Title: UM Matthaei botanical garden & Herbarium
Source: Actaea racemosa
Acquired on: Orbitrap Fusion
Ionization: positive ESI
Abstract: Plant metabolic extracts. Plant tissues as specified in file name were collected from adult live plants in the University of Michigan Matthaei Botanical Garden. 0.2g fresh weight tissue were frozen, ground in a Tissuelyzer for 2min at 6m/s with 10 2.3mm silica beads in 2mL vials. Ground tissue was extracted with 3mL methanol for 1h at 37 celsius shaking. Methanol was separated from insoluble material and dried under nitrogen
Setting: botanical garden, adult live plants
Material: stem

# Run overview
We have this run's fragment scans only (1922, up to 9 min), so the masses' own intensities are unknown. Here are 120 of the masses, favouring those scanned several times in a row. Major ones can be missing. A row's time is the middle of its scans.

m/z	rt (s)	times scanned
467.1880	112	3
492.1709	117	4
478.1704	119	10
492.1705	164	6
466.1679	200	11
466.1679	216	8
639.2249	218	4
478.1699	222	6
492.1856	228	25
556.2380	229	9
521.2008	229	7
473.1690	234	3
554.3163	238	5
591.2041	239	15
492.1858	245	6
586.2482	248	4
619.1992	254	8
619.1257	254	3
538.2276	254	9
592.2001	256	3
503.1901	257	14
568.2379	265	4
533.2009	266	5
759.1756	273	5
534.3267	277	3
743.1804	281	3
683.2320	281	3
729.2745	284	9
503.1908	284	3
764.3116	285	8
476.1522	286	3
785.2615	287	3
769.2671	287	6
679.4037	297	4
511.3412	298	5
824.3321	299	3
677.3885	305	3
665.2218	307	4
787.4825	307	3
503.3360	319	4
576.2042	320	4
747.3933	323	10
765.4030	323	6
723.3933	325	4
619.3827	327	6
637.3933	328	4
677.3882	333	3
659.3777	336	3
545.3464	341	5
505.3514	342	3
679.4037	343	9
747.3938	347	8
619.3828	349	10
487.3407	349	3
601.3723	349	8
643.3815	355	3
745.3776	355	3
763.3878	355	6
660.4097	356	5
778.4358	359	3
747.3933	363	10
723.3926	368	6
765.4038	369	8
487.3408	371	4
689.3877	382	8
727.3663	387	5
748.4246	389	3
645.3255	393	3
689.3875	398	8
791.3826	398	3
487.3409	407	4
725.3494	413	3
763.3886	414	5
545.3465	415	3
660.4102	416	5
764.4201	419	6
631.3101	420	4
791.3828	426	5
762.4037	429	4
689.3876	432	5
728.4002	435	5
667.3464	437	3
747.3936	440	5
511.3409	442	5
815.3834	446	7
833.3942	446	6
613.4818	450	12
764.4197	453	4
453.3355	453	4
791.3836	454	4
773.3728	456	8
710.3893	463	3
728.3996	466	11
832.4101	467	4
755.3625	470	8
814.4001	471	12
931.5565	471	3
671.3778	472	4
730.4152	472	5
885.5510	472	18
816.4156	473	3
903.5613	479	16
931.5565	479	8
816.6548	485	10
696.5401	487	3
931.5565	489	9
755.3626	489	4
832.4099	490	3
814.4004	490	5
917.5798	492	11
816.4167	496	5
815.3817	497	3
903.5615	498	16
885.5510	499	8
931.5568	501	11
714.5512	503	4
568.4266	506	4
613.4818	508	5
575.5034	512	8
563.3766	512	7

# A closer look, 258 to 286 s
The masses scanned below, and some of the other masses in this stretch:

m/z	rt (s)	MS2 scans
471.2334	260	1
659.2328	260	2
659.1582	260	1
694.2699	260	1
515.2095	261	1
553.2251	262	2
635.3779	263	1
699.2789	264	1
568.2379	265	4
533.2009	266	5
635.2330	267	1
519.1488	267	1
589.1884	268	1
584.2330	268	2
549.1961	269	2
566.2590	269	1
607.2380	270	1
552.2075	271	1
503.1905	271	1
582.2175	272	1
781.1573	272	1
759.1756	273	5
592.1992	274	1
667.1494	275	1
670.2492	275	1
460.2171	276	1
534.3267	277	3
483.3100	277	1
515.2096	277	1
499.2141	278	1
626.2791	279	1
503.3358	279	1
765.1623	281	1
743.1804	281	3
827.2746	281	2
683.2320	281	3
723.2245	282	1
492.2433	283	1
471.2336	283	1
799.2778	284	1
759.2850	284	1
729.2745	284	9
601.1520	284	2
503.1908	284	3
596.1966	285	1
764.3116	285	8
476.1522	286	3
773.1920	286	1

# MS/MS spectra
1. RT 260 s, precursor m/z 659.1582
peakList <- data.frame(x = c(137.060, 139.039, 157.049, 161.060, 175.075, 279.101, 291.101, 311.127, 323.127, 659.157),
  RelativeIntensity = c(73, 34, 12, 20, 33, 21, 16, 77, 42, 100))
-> Likely formula C29H32O16 ([M+Na]+, ion C29H32NaO16+). Class: Flavonoids. A better scan would help confirm this.
Chance of each structure for C29H32O16 [M+Na]+: CC(=O)OCC1OC(Oc2cc3oc(-c4ccc(O)cc4)cc(=O)c3c(O)c2C2OC(CO)C(O)C(O)C2O)C(O)C(O)C1O (in silico) (5%); CC(=O)OCC1OC(OC2C(c3c(O)cc4oc(-c5ccc(O)cc5)cc(=O)c4c3O)OC(CO)C(O)C2O)C(O)C(O)C1O (in silico) (3%); CC(=O)OCC1OC(OC2C(c3c(O)cc(O)c4c(=O)cc(-c5ccc(O)cc5)oc34)OC(CO)C(O)C2O)C(O)C(O)C1O (3%); other (89%)
Assigned peaks: 137.060 = C8H9O2+; 139.039 = C7H7O3+; 157.049 = C7H9O4+; 161.060 = C10H9O2+; 175.075 = C11H11O2+; 279.101 = C18H15O3+; 291.101 = C19H15O3+; 659.157 = precursor

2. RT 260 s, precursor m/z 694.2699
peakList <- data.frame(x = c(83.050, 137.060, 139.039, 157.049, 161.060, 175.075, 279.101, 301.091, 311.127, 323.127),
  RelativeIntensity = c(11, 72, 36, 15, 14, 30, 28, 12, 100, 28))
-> Likely formula C33H40O15 ([M+NH4]+, ion C33H44NO15+). Class: 2-arylbenzofuran flavonoids.
Assigned peaks: 83.050 = C5H7O+; 137.060 = C8H9O2+; 139.039 = C7H7O3+; 157.049 = C7H9O4+; 161.060 = C10H9O2+; 175.075 = C11H11O2+; 279.101 = C18H15O3+; 301.091 = C13H17O8+; 311.127 = C19H19O4+; 323.127 = C20H19O4+

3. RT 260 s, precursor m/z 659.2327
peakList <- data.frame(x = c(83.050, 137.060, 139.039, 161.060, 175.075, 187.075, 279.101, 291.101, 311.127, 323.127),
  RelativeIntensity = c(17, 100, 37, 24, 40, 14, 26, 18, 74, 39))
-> Appears at about the same time as scan 2, and together they fit one molecule, C33H40O15, as [M+NH4]+ there and [M+H-H2O]+ here. So this ion is probably C33H39O14+.
Assigned peaks: 83.050 = C5H7O+; 137.060 = C8H9O2+; 139.039 = C7H7O3+; 161.060 = C10H9O2+; 175.075 = C11H11O2+; 279.101 = C18H15O3+; 291.101 = C19H15O3+; 311.127 = C19H19O4+; 323.127 = C20H19O4+

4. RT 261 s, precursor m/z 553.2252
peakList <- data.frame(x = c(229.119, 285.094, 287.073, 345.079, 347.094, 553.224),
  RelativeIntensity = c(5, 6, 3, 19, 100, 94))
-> Likely formula C25H38O12 ([M+Na]+, ion C25H38NaO12+).
Chance of each structure for C25H38O12 [M+Na]+: CC1=CC(=O)CC(C)(C)C1(O)C=CC(C)OC1OC(COC(=O)CC(C)(O)CC(=O)O)C(O)C(O)C1O (12%); other (88%)
Assigned peaks: 229.119 = C13H18NaO2+; 285.094 = C11H18NaO7+; 345.079 = C12H18NaO10+; 347.094 = C12H20NaO10+; 553.224 = precursor

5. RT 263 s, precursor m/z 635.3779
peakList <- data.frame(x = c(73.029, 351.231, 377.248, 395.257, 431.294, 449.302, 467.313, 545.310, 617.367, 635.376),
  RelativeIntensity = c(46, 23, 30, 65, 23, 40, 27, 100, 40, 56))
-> Likely formula C35H54O10 ([M+H]+, ion C35H55O10+).
Assigned peaks: 73.029 = C3H5O2+; 351.231 = C24H31O2+; 395.257 = C26H35O3+; 545.310 = C31H45O8+ loss of C4H10O2; 617.367 = C35H53O9+ loss of H2O; 635.376 = precursor

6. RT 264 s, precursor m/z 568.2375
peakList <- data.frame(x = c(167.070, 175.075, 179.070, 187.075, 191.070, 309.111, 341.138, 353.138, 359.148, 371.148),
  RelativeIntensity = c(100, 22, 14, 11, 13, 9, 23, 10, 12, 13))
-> [M+NH4]+ of C27H34O12; a weak lead is Scorzonoside, COc1cc(C2Oc3c(OC)cc(C=CCO)cc3C2CO)cc(OC)c1OC1OC(CO)C(O)C(O)C1O or something close to it. Class: 2-arylbenzofuran flavonoids.
Chance of each structure for C27H34O12 [M+NH4]+: Scorzonoside, COc1cc(C2Oc3c(OC)cc(C=CCO)cc3C2CO)cc(OC)c1OC1OC(CO)C(O)C(O)C1O (13%); COc1cc(C2Oc3c(OC)cc(C=CCO)cc3C2COC2OC(CO)C(O)C(O)C2O)cc(OC)c1O (4%); other (83%)
Assigned peaks: 167.070 = C9H11O3+; 175.075 = C11H11O2+; 179.070 = C10H11O3+; 187.075 = C12H11O2+; 191.070 = C11H11O3+; 309.111 = C19H17O4+; 341.138 = C20H21O5+; 359.148 = C20H23O6+; 371.148 = C21H23O6+

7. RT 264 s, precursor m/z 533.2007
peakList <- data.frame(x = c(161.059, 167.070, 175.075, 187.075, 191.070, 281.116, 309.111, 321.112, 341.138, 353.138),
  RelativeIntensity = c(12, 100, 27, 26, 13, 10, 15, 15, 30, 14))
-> Appears at about the same time as scan 6, and together they fit one molecule, C27H34O12, as [M+NH4]+ there and [M+H-H2O]+ here. Without that clue: [M+H-H2O]+ of C27H34O12; a weak lead is COc1cc(C2Oc3c(OC)cc(C=CCO)cc3C2COC2OC(CO)C(O)C(O)C2O)cc(OC)c1O or something close to it. Class: 2-arylbenzofuran flavonoids.
Assigned peaks: 161.059 = C10H9O2+; 167.070 = C9H11O3+; 175.075 = C11H11O2+; 187.075 = C12H11O2+; 191.070 = C11H11O3+; 281.116 = C18H17O3+; 309.111 = C19H17O4+; 321.112 = C20H17O4+; 341.138 = C20H21O5+; 353.138 = C21H21O5+

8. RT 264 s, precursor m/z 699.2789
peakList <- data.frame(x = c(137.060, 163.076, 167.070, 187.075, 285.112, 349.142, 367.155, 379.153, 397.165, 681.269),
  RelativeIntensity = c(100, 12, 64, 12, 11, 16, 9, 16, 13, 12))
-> Formula candidates: C33H48O14P+ 0.48. Neutral losses: H2O to 681.269.

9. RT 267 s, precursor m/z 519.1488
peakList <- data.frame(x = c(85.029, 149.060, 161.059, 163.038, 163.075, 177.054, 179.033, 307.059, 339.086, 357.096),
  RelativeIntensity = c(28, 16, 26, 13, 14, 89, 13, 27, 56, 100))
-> Likely formula C25H26O12 ([M+H]+, ion C25H27O12+). Class: Coumarinolignans.
Assigned peaks: 85.029 = C4H5O2+; 149.060 = C9H9O2+; 161.059 = C10H9O2+; 163.038 = C9H7O3+; 163.075 = C10H11O2+; 177.054 = C10H9O3+; 307.059 = C18H11O5+; 339.086 = C19H15O6+; 357.096 = C19H17O7+

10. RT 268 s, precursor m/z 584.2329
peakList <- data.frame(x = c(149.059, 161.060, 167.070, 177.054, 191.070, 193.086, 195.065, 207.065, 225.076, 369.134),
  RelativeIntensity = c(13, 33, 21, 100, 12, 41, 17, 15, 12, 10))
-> Likely formula C27H34O13 ([M+NH4]+, ion C27H38NO13+). Class: Benzodioxanes.
Chance of each structure for C27H34O13 [M+NH4]+: COc1cc(C=CCO)cc2c1OC(CO)C(c1cc(OC)c(OC3OC(CO)C(O)C(O)C3O)c(OC)c1)O2 (in silico) (15%); other (85%)
Assigned peaks: 149.059 = C9H9O2+; 161.060 = C10H9O2+; 167.070 = C9H11O3+; 177.054 = C10H9O3+; 191.070 = C11H11O3+; 193.086 = C11H13O3+; 195.065 = C10H11O4+; 207.065 = C11H11O4+; 225.076 = C11H13O5+

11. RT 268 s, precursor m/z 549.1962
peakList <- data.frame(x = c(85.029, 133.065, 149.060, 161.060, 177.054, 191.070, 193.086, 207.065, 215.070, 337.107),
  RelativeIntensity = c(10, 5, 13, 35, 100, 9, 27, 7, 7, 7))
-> Elutes with scan 10, and the two masses fit one molecule, C27H34O13, as [M+NH4]+ there and [M+H-H2O]+ here. That would make the ion C27H33O12+.
Assigned peaks: 85.029 = C4H5O2+; 133.065 = C9H9O+; 149.060 = C9H9O2+; 161.060 = C10H9O2+; 177.054 = C10H9O3+; 191.070 = C11H11O3+; 193.086 = C11H13O3+; 207.065 = C11H11O4+; 215.070 = C13H11O3+; 337.107 = C20H17O5+

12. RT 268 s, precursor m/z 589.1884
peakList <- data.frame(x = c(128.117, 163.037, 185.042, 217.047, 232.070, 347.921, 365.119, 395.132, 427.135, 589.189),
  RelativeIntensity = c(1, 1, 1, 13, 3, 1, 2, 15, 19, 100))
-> Appears at about the same time as scan 10, and the two masses fit one molecule, C27H34O13, as [M+NH4]+ there and [M+Na]+ here. The ion is then C27H34NaO13+.
Assigned peaks: 163.037 = C7H8NaO3+; 185.042 = C6H10NaO5+; 217.047 = C10H10NaO4+; 232.070 = C11H13NaO4+•; 365.119 = C16H22NaO8+; 395.132 = C17H24NaO9+; 427.135 = C21H24NaO8+; 589.189 = precursor

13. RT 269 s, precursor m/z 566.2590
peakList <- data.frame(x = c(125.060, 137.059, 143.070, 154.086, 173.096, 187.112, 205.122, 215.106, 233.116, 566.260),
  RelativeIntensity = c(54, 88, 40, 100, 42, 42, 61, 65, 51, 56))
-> Best ion formula, uncertain: C28H40NO11+.
Assigned peaks: 125.060 = C7H9O2+; 137.059 = C8H9O2+; 143.070 = C7H11O3+; 154.086 = C8H12NO2+; 173.096 = C12H13O+; 187.112 = C13H15O+; 205.122 = C13H17O2+; 215.106 = C14H15O2+; 233.116 = C14H17O3+; 566.260 = precursor

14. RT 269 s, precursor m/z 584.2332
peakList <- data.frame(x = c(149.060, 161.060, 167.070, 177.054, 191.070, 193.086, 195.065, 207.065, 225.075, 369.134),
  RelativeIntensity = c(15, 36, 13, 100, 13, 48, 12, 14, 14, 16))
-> Likely formula C27H34O13 ([M+NH4]+, ion C27H38NO13+). Class: Benzodioxanes.
Chance of each structure for C27H34O13 [M+NH4]+: COc1cc(C=CCO)cc2c1OC(CO)C(c1cc(OC)c(OC3OC(CO)C(O)C(O)C3O)c(OC)c1)O2 (in silico) (15%); other (85%)
Assigned peaks: 149.060 = C9H9O2+; 161.060 = C10H9O2+; 167.070 = C9H11O3+; 177.054 = C10H9O3+; 191.070 = C11H11O3+; 193.086 = C11H13O3+; 195.065 = C10H11O4+; 207.065 = C11H11O4+; 225.075 = C11H13O5+

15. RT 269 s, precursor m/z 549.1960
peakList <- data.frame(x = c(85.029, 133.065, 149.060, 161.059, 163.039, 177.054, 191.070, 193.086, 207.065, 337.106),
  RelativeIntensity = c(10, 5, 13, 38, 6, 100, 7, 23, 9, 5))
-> Elutes with scan 10, and together they fit one molecule, C27H34O13, as [M+NH4]+ there and [M+H-H2O]+ here. So this ion is probably C27H33O12+.
Assigned peaks: 85.029 = C4H5O2+; 133.065 = C9H9O+; 149.060 = C9H9O2+; 161.059 = C10H9O2+; 163.039 = C9H7O3+; 177.054 = C10H9O3+; 191.070 = C11H11O3+; 193.086 = C11H13O3+; 207.065 = C11H11O4+; 337.106 = C20H17O5+

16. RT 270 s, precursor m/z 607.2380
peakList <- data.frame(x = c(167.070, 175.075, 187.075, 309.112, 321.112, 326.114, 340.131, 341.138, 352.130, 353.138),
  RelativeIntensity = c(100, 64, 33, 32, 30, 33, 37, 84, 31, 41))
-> [M+H]+ of C30H38O13; a weak lead is Woorenoside II, COc1cc(C2Oc3c(OC)cc(C=CCOC4OC(CO)C(O)C(O)C4O)cc3C2COC(C)=O)cc(OC)c1OC or something close to it. Class: 2-arylbenzofuran flavonoids.
Assigned peaks: 167.070 = C9H11O3+; 175.075 = C11H11O2+; 187.075 = C12H11O2+; 309.112 = C19H17O4+; 321.112 = C20H17O4+; 326.114 = C19H18O5+•; 340.131 = C20H20O5+•; 341.138 = C20H21O5+; 352.130 = C21H20O5+•; 353.138 = C21H21O5+

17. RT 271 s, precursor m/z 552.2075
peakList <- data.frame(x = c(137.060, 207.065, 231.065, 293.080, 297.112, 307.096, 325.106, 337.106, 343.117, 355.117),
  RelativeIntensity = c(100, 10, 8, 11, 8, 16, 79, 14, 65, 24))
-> [M+NH4]+ of C26H30O12; a weak lead is Aegineoside, COc1cc(C2Oc3c(OC)cc(C=CC(=O)O)cc3C2CO)ccc1OC1OC(CO)C(O)C(O)C1O or something close to it. Class: 2-arylbenzofuran flavonoids.
Assigned peaks: 137.060 = C8H9O2+; 207.065 = C11H11O4+; 231.065 = C13H11O4+; 293.080 = C18H13O4+; 297.112 = C18H17O4+; 325.106 = C19H17O5+; 343.117 = C19H19O6+; 355.117 = C20H19O6+

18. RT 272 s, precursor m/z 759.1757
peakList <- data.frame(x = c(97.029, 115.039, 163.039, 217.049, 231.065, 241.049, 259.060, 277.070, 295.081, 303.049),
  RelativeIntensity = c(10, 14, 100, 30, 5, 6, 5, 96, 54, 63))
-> [M+H]+ of C35H34O19; a weak lead is O=C(C=Cc1ccc(O)c(O)c1)OC1C(OCC2OC(Oc3c(-c4ccc(O)c(O)c4)oc4cc(O)cc(O)c4c3=O)C(O)C(O)C2O)OCC(O)C1O or something close to it. Class: Flavonoids.
Assigned peaks: 97.029 = C5H5O2+; 115.039 = C5H7O3+; 163.039 = C9H7O3+; 217.049 = C12H9O4+; 231.065 = C13H11O4+; 241.049 = C14H9O4+; 259.060 = C14H11O5+; 277.070 = C14H13O6+; 295.081 = C14H15O7+; 303.049 = C15H11O7+

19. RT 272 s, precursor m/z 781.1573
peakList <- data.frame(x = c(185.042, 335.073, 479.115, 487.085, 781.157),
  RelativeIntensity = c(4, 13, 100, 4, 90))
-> Elutes with scan 18, and together they fit one molecule, C35H34O19, as [M+H]+ there and [M+Na]+ here. The ion is then C35H34NaO19+.
Chance of each structure for C35H34O19 [M+Na]+: O=C(C=Cc1ccc(O)c(O)c1)OC1C(OCC2OC(Oc3c(-c4ccc(O)c(O)c4)oc4cc(O)cc(O)c4c3=O)C(O)C(O)C2O)OCC(O)C1O (13%); other (87%)
Assigned peaks: 335.073 = C14H16NaO8+; 781.157 = precursor

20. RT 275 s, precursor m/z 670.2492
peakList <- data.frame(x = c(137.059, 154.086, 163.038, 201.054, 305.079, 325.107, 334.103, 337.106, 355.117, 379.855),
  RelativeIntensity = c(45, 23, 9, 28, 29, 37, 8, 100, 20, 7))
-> Likely formula C34H39NO13 ([M+H]+, ion C34H40NO13+). Class: 2-arylbenzofuran flavonoids.
Assigned peaks: 137.059 = C8H9O2+; 154.086 = C8H12NO2+; 201.054 = C12H9O3+; 325.107 = C19H17O5+; 337.106 = C20H17O5+; 355.117 = C20H19O6+

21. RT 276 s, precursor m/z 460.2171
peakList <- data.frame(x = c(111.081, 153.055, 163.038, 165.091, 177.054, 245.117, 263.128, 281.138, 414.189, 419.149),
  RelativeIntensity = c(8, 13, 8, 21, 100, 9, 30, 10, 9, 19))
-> Likely formula C21H30O10 ([M+NH4]+, ion C21H34NO10+). A better scan would help confirm this.
Chance of each structure for C21H30O10 [M+NH4]+: CC1OC(OCC2OC(OCC=Cc3ccccc3)C(O)C(O)C2O)C(O)C(O)C1O (27%); other (73%)
Assigned peaks: 111.081 = C7H11O+; 153.055 = C8H9O3+; 165.091 = C10H13O2+; 177.054 = C10H9O3+; 245.117 = C15H17O3+; 263.128 = C15H19O4+; 281.138 = C15H21O5+

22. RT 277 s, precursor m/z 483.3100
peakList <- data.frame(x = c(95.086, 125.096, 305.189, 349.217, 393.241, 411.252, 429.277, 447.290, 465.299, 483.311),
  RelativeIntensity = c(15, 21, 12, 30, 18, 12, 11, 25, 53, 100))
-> The ion is C30H43O5+. Class: Steroids and steroid derivatives.
Chance of each structure for C30H42O5 [M+H]+: CC1CC2OC3(OC2C(C)(C)O)C1C1(C)CCC24CC25C=CC(=O)C(C)(C)C5CC=C4C1(C)C3O (18%); other (82%)
Assigned peaks: 95.086 = C7H11+; 349.217 = C24H29O2+; 393.241 = C26H33O3+ loss of C4H10O2; 411.252 = C26H35O4+ loss of C4H8O; 447.290 = C30H39O3+ loss of 2 H2O; 465.299 = C30H41O4+ loss of H2O; 483.311 = precursor

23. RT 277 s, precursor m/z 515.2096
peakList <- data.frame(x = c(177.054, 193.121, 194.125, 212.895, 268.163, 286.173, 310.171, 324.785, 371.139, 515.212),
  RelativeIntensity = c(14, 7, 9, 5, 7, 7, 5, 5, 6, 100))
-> The ion is C22H36NaO12+. A better scan would help confirm this.

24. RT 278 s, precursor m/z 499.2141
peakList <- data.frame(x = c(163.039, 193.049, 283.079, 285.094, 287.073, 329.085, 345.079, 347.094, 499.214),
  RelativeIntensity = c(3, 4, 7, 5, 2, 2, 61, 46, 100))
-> Likely formula C22H36O11 ([M+Na]+, ion C22H36NaO11+).
Chance of each structure for C22H36O11 [M+Na]+: C=CC(C)(CCC=C(C)CO)OC1OC(COC(=O)CC(C)(O)CC(=O)O)C(O)C(O)C1O (in silico) (14%); other (86%)
Assigned peaks: 163.039 = C9H7O3+; 193.049 = C10H9O4+; 283.079 = C11H16NaO7+; 285.094 = C11H18NaO7+; 345.079 = C12H18NaO10+; 347.094 = C12H20NaO10+; 499.214 = precursor

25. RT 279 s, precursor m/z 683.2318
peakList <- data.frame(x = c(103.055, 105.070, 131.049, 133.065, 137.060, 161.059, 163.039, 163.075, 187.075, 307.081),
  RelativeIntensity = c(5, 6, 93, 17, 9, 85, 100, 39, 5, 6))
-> The ion is C35H39O14+.
Assigned peaks: 103.055 = C8H7+; 105.070 = C8H9+; 131.049 = C9H7O+; 133.065 = C9H9O+; 137.060 = C8H9O2+; 161.059 = C10H9O2+; 163.039 = C9H7O3+; 163.075 = C10H11O2+; 187.075 = C12H11O2+; 307.081 = C15H15O7+

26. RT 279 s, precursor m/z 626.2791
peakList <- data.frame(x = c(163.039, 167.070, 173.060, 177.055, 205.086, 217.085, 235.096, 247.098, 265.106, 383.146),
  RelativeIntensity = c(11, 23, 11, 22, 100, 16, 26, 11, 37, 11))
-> Likely formula C30H40O13 ([M+NH4]+, ion C30H44NO13+). Class: Lignan glycosides.
Assigned peaks: 163.039 = C9H7O3+; 167.070 = C9H11O3+; 173.060 = C11H9O2+; 177.055 = C10H9O3+; 205.086 = C12H13O3+; 217.085 = C13H13O3+; 235.096 = C13H15O4+; 247.098 = C14H15O4+; 265.106 = C14H17O5+

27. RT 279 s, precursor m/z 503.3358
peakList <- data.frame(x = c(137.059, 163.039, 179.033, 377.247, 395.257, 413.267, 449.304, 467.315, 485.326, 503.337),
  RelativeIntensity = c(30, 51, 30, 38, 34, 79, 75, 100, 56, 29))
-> The ion is C30H47O6+.
Assigned peaks: 137.059 = C8H9O2+; 163.039 = C9H7O3+; 179.033 = C9H7O4+; 413.267 = C26H37O4+ loss of C4H10O2; 449.304 = C30H41O3+ loss of 3 H2O; 467.315 = C30H43O4+ loss of 2 H2O; 485.326 = C30H45O5+ loss of H2O; 503.337 = precursor

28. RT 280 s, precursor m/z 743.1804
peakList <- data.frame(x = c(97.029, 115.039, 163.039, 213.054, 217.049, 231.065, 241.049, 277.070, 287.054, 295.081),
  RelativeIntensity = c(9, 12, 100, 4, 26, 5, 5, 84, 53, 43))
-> The ion is C35H35O18+. Class: Flavonoids.
Assigned peaks: 97.029 = C5H5O2+; 115.039 = C5H7O3+; 163.039 = C9H7O3+; 213.054 = C13H9O3+; 217.049 = C12H9O4+; 231.065 = C13H11O4+; 241.049 = C14H9O4+; 277.070 = C14H13O6+; 287.054 = C15H11O6+; 295.081 = C14H15O7+

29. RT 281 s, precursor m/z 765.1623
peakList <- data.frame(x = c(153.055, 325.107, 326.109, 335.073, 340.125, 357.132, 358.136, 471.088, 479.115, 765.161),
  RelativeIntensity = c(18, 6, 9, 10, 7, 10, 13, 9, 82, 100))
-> Best ion formula, uncertain: C35H34NaO18+. Class: Flavonoids.
Chance of each structure for C35H34O18 [M+Na]+: O=C(C=Cc1ccc(O)c(O)c1)OCC1OC(Oc2cc3c(O)cc(=O)cc-3oc2-c2ccc(O)c(O)c2)C(OC2OCC(O)C(O)C2O)C(O)C1O (13%); other (87%)
Assigned peaks: 153.055 = C8H9O3+; 325.107 = C19H17O5+; 326.109 = C26H14+•; 335.073 = C14H16NaO8+; 357.132 = C18H22NaO6+; 358.136 = C27H18O+•; 471.088 = C21H20NaO11+; 765.161 = precursor

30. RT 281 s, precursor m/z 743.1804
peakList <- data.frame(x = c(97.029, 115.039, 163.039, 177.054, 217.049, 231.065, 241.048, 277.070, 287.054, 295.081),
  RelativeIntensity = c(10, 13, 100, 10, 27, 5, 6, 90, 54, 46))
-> The ion is C35H35O18+. Class: Flavonoids.
Assigned peaks: 97.029 = C5H5O2+; 115.039 = C5H7O3+; 163.039 = C9H7O3+; 177.054 = C10H9O3+; 217.049 = C12H9O4+; 231.065 = C13H11O4+; 277.070 = C14H13O6+; 287.054 = C15H11O6+; 295.081 = C14H15O7+

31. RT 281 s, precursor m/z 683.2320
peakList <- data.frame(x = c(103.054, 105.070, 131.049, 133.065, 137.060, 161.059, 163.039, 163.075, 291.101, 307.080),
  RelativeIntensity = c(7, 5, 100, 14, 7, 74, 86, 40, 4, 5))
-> The ion is C35H39O14+.
Assigned peaks: 103.054 = C8H7+; 105.070 = C8H9+; 131.049 = C9H7O+; 133.065 = C9H9O+; 137.060 = C8H9O2+; 161.059 = C10H9O2+; 163.039 = C9H7O3+; 163.075 = C10H11O2+; 291.101 = C19H15O3+; 307.080 = C15H15O7+

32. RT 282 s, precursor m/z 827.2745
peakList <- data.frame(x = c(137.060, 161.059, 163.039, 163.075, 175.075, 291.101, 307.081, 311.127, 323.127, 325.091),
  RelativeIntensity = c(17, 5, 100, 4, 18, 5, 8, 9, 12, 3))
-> The ion is C39H48NaO18+. Class: Lignan glycosides. This ion alone may not settle the call.
Assigned peaks: 137.060 = C8H9O2+; 161.059 = C10H9O2+; 163.039 = C9H7O3+; 163.075 = C10H11O2+; 175.075 = C11H11O2+; 311.127 = C19H19O4+

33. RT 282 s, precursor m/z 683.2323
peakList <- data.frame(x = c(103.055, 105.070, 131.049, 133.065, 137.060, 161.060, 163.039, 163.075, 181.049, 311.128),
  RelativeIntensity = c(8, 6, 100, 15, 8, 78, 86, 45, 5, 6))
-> The ion is C35H39O14+.
Assigned peaks: 103.055 = C8H7+; 105.070 = C8H9+; 131.049 = C9H7O+; 133.065 = C9H9O+; 137.060 = C8H9O2+; 161.060 = C10H9O2+; 163.039 = C9H7O3+; 163.075 = C10H11O2+; 311.128 = C19H19O4+

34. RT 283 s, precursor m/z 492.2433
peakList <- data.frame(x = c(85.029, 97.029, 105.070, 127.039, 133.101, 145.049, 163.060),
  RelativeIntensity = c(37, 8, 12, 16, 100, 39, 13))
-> Likely formula C22H34O11 ([M+NH4]+, ion C22H38NO11+).
Chance of each structure for C22H34O11 [M+NH4]+: CC(C)c1ccc(COC2OC(COC3OC(CO)C(O)C(O)C3O)C(O)C(O)C2O)cc1 (in silico) (10%); CC(C)c1ccc(COC2OC(CO)C(OC3OC(CO)C(O)C(O)C3O)C(O)C2O)cc1 (in silico) (3%); other (87%)
Assigned peaks: 85.029 = C4H5O2+; 97.029 = C5H5O2+; 105.070 = C8H9+; 127.039 = C6H7O3+; 133.101 = C10H13+; 145.049 = C6H9O4+; 163.060 = C6H11O5+

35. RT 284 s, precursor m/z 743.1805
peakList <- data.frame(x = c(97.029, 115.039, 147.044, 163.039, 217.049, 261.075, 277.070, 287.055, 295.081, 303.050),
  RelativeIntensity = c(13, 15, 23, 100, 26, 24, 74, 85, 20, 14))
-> The ion is C35H35O18+. Class: Flavonoids.
Assigned peaks: 97.029 = C5H5O2+; 115.039 = C5H7O3+; 147.044 = C9H7O2+; 163.039 = C9H7O3+; 217.049 = C12H9O4+; 261.075 = C14H13O5+; 277.070 = C14H13O6+; 287.055 = C15H11O6+; 295.081 = C14H15O7+; 303.050 = C15H11O7+

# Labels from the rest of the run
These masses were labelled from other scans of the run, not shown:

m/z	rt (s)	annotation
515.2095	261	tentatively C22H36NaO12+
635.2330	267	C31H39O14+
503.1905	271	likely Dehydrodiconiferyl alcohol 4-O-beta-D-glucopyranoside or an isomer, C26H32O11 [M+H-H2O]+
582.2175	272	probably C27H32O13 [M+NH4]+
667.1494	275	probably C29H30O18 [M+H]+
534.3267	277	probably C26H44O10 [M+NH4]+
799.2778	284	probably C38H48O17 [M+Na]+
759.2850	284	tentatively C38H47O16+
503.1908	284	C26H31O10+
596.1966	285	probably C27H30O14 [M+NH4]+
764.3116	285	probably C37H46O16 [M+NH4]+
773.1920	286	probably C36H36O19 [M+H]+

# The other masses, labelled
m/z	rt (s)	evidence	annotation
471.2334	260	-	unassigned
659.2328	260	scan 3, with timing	probably [M+H-H2O]+ of the molecule that gives 694.2699 (C33H40O15)
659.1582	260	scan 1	probably C29H32O16 [M+Na]+
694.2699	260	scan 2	probably C33H40O15 [M+NH4]+
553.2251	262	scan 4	probably C25H38O12 [M+Na]+
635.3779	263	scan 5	probably C35H54O10 [M+H]+
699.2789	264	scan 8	unassigned
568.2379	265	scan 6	tentatively Scorzonoside or an isomer, C27H34O12 [M+NH4]+
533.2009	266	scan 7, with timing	tentatively COc1cc(C2Oc3c(OC)cc(C=CCO)cc3C2COC2OC(CO)C(O)C(O)C2O)cc(OC)c1O or an isomer, C27H34O12 [M+H-H2O]+, though it may just be [M+H-H2O]+ of the molecule that gives 568.2379 (tentatively Scorzonoside or an isomer)
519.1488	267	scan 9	probably C25H26O12 [M+H]+
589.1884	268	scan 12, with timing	probably [M+Na]+ of the molecule that gives 584.2330 (C27H34O13)
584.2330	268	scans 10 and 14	probably C27H34O13 [M+NH4]+
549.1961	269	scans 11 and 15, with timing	probably [M+H-H2O]+ of the molecule that gives 584.2330 (C27H34O13)
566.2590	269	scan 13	tentatively C28H40NO11+
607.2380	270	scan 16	tentatively Woorenoside II or an isomer, C30H38O13 [M+H]+
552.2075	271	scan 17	tentatively Aegineoside or an isomer, C26H30O12 [M+NH4]+
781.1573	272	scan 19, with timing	probably [M+Na]+ of the molecule that gives 759.1756 (C35H34O19)
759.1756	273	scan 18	tentatively O=C(C=Cc1ccc(O)c(O)c1)OC1C(OCC2OC(Oc3c(-c4ccc(O)c(O)c4)oc4cc(O)cc(O)c4c3=O)C(O)C(O)C2O)OCC(O)C1O or an isomer, C35H34O19 [M+H]+
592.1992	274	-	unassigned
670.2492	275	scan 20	probably C34H39NO13 [M+H]+
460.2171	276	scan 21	probably C21H30O10 [M+NH4]+
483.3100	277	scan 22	C30H43O5+
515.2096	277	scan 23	probably C22H36NaO12+
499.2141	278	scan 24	probably C22H36O11 [M+Na]+
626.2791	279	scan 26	probably C30H40O13 [M+NH4]+
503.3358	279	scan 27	C30H47O6+
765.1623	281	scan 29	tentatively C35H34NaO18+
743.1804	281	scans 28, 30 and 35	C35H35O18+
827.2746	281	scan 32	probably C39H48NaO18+
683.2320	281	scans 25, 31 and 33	C35H39O14+
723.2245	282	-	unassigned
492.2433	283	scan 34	probably C22H34O11 [M+NH4]+
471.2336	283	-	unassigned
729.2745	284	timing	probably [M+H-H2O]+ of the molecule that gives 764.3116 (C37H46O16)
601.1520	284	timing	probably [M+Na]+ of the molecule that gives 596.1966 (C27H30O14)
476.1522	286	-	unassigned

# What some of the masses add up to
- At 260 s, 2 masses probably come from one molecule, C33H40O15: 694.2699 [M+NH4]+ and 659.2328 [M+H-H2O]+.
- At 268 s, 3 masses probably come from one molecule, C27H34O13: 584.2330 [M+NH4]+, 589.1884 [M+Na]+ and 549.1961 [M+H-H2O]+.
- At 273 s, 2 masses probably come from one molecule, tentatively O=C(C=Cc1ccc(O)c(O)c1)OC1C(OCC2OC(Oc3c(-c4ccc(O)c(O)c4)oc4cc(O)cc(O)c4c3=O)C(O)C(O)C2O)OCC(O)C1O or an isomer (C35H34O19): 759.1756 [M+H]+ and 781.1573 [M+Na]+.
- At 285 s, 2 masses probably come from one molecule, C27H30O14: 596.1966 [M+NH4]+ and 601.1520 [M+Na]+.
- At 285 s, 2 masses probably come from one molecule, C37H46O16: 764.3116 [M+NH4]+ and 729.2745 [M+H-H2O]+.